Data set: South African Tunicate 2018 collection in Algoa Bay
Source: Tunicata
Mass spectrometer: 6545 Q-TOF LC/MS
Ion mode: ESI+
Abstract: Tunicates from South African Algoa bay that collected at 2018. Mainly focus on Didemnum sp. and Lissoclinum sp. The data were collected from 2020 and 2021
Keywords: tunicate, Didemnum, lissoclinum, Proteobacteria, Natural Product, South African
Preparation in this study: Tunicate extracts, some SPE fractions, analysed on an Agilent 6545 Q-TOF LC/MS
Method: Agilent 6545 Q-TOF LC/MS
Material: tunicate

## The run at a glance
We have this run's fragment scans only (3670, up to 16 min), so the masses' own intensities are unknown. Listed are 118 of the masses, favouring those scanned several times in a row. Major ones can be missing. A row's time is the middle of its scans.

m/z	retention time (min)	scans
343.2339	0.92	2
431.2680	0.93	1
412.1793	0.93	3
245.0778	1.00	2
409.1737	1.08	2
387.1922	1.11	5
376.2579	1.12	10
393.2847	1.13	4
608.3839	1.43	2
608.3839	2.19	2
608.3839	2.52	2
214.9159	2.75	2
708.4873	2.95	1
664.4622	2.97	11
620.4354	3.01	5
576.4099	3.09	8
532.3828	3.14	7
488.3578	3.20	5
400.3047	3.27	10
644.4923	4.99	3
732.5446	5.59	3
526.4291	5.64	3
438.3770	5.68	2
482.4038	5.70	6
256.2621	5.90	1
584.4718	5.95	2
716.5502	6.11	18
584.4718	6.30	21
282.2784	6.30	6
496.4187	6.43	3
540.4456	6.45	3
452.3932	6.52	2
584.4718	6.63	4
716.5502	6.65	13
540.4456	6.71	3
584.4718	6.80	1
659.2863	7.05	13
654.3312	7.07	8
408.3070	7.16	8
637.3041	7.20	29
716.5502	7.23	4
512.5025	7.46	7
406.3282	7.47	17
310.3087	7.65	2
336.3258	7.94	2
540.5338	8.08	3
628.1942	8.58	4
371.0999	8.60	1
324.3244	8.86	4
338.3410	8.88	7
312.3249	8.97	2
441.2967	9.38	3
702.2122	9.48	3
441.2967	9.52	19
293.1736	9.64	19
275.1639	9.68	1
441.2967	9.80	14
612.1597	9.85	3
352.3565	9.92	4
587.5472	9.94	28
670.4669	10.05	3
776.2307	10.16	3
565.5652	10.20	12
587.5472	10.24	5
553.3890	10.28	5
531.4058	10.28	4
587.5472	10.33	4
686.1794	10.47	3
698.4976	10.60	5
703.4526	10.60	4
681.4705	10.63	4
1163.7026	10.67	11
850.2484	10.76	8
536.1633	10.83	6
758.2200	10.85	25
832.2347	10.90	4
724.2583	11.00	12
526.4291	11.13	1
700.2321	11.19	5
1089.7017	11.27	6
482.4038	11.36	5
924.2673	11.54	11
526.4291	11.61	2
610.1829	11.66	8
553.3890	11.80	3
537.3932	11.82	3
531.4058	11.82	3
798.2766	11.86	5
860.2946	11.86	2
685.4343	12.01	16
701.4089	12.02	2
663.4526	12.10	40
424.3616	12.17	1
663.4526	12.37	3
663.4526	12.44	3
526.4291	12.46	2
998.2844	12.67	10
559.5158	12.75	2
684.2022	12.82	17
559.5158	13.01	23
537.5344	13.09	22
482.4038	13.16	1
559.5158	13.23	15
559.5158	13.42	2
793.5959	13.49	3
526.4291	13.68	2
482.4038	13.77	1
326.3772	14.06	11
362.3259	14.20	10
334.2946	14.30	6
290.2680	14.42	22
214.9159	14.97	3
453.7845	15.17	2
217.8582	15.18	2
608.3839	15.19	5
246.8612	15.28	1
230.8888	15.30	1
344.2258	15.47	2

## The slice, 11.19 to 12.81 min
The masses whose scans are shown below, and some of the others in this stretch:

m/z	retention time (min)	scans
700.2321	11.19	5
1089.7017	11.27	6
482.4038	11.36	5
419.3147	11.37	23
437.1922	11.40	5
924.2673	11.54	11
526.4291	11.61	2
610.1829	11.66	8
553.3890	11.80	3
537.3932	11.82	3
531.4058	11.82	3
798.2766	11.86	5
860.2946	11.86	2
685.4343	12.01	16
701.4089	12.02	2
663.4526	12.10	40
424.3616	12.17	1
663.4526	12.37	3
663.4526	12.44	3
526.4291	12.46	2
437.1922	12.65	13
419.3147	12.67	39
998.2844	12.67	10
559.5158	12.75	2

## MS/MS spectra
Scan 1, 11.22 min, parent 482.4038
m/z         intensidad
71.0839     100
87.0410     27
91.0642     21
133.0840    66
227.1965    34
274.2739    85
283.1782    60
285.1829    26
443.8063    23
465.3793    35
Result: Best ion formula, uncertain: C25H56NO7+. A better scan would help confirm this. Some main peaks are unassigned, so the spectrum may be mixed.

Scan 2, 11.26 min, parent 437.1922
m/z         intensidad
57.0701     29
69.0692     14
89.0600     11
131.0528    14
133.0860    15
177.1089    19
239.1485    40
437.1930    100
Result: Best ion formula, uncertain: C24H30NaO6+. A better scan would help confirm this.
Peaks:
- 437.1930: precursor
- 239.1485: C10H23O6+ (C14H7Na lost)
- 69.0692: C5H9+
- 57.0701: C4H9+

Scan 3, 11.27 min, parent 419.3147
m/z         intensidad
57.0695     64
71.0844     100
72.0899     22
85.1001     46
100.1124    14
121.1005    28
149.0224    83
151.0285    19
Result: Composition C26H43O4+; not identified further. A better scan would help confirm this.

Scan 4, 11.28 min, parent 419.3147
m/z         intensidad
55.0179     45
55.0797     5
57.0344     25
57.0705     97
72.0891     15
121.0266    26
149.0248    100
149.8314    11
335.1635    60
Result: Ion C26H43O4+, likely [M+H]+ of C26H42O4; structure open.

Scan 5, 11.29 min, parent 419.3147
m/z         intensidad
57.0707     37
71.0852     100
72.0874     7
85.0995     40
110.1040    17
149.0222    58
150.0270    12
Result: Ion C26H43O4+, likely [M+H]+ of C26H42O4; structure open. A better scan would help confirm this.
Peaks:
- 71.0852: C5H11+
- 57.0707: C4H9+

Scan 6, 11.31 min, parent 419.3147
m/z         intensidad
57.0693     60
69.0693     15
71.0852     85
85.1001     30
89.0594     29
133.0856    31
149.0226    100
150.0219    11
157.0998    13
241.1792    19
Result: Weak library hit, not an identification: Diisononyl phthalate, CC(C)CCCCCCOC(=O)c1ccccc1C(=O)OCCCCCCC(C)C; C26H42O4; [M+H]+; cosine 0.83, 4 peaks. Low-mass fragments fit 89.0594 C4H9O2+, 71.0852 C5H11+, 69.0693 C5H9+, 57.0693 C4H9+. Possible markers: 89.0594 (polyethylene glycol unit).

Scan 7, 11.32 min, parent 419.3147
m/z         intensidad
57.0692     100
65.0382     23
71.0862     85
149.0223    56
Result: Likely Diisononyl phthalate, CC(C)CCCCCCOC(=O)c1ccccc1C(=O)OCCCCCCC(C)C or a close isomer (C26H42O4, [M+H]+).
Possible structures for C26H42O4 [M+H]+ (probability):
- Diisononyl phthalate, CC(C)CCCCCCOC(=O)c1ccccc1C(=O)OCCCCCCC(C)C 16%
- Bis(3,5,5-trimethylhexyl) phthalate, CC(CCOC(=O)c1ccccc1C(=O)OCCC(C)CC(C)(C)C)CC(C)(C)C 16%
- CC(C)CCCCCCCOC(=O)c1ccccc1C(=O)OCCCCCC(C)C 8%
- Dinonyl phthalate, CCCCCCCCCOC(=O)c1ccccc1C(=O)OCCCCCCCCC 5%
- Octyl decyl phthalate, CCCCCCCCCCOC(=O)c1ccccc1C(=O)OCCCCCCCC 5%
- not listed 50%
Peaks:
- 149.0223: C8H5O3+
- 71.0862: C5H11+
- 65.0382: C5H5+
- 57.0692: C4H9+

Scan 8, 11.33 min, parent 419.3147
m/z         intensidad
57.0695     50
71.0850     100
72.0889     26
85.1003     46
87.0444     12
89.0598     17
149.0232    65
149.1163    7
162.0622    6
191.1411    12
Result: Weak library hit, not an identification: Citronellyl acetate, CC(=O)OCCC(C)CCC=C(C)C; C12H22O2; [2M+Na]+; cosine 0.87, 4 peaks. Candidate ion formulas, none certain: C26H43O4+ 0.85. Top candidate: [M+H]+ of C26H42O4. If C26H43O4+: fragment formulas: 149.1163 C7H17O3+, 149.0232 C8H5O3+, 87.0444 C4H7O2+, 85.1003 C6H13+, 71.0850 C5H11+, 57.0695 C4H9+.

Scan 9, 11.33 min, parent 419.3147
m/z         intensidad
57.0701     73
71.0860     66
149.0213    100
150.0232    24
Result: Composition C26H43O4+; not identified further. Class: Benzene and substituted derivatives.
Possible structures for C26H42O4 [M+H]+ (probability):
- Diisononyl phthalate, CC(C)CCCCCCOC(=O)c1ccccc1C(=O)OCCCCCCC(C)C 26%
- CC(C)CCCCCCCCOC(=O)c1ccccc1C(=O)OCCCCC(C)C 7%
- Octyl decyl phthalate, CCCCCCCCCCOC(=O)c1ccccc1C(=O)OCCCCCCCC 6%
- Dinonyl phthalate, CCCCCCCCCOC(=O)c1ccccc1C(=O)OCCCCCCCCC 5%
- CC(C)CCCCCCCOC(=O)c1ccccc1C(=O)OCCCCCC(C)C 4%
- not listed 52%
Peaks:
- 71.0860: C5H11+
- 57.0701: C4H9+

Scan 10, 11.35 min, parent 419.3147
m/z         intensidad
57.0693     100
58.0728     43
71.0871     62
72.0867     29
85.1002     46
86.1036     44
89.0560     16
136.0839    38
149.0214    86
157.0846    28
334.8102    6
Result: Composition C26H43O4+; not identified further. A better scan would help confirm this. Some main peaks are unassigned, so the spectrum may be mixed.

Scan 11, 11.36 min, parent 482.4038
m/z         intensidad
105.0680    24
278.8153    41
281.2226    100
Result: Best ion formula, uncertain: C25H56NO7+. A better scan would help confirm this. Some main peaks are unassigned, so the spectrum may be mixed.

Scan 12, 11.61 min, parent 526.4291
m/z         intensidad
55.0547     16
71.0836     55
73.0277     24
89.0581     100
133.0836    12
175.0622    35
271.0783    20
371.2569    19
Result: Low-mass fragments fit 73.0277 C3H5O2+, 55.0547 C4H7+.

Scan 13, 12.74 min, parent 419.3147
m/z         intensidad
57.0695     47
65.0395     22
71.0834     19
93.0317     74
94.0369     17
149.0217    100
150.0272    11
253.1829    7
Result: Composition C26H43O4+; not identified further. A better scan would help confirm this. Some main peaks are unassigned, so the spectrum may be mixed.

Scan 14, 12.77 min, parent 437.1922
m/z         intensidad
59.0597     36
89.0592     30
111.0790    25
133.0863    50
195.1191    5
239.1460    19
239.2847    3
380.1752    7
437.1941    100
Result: Best ion formula, uncertain: C24H30NaO6+. A better scan would help confirm this.

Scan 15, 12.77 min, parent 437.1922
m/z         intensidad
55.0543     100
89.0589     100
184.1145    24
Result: Ion C24H30NaO6+, likely [M+Na]+ of C24H30O6; structure open. A better scan would help confirm this.
Possible structures for C24H30O6 [M+Na]+ (probability):
- Eplerenone, COC(=O)C1CC2=CC(=O)CCC2(C)C23OC2CC2(C)C(CCC24CCC(=O)O4)C13 35%
- not listed 65%
Peaks:
- 55.0543: C4H7+

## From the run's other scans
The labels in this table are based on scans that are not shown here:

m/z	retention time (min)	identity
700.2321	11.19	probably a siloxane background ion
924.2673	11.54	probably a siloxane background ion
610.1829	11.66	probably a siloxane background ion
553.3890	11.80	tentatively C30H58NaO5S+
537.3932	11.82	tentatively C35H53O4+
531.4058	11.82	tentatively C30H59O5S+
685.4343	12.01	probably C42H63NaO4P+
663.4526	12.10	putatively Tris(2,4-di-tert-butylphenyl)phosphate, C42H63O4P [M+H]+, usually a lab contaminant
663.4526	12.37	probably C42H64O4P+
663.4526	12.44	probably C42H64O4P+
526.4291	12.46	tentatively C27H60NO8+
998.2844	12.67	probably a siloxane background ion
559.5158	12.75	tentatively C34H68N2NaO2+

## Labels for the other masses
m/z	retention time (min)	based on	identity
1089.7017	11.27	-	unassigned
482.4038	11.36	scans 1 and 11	tentatively C25H56NO7+ (the spectrum may be mixed)
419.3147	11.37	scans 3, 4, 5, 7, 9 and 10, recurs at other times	likely Diisononyl phthalate or an isomer, C26H42O4 [M+H]+, usually a lab contaminant (perhaps background, or a peak's tail)
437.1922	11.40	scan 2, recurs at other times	tentatively C24H30NaO6+ (perhaps background, or a peak's tail)
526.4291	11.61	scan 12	unassigned
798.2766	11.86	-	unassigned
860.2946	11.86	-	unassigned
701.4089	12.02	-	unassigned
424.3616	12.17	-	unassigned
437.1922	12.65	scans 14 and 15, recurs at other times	probably C24H30O6 [M+Na]+ (perhaps background, or a peak's tail)
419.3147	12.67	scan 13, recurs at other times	probably C26H43O4+ (the spectrum may be mixed) (perhaps background, or a peak's tail)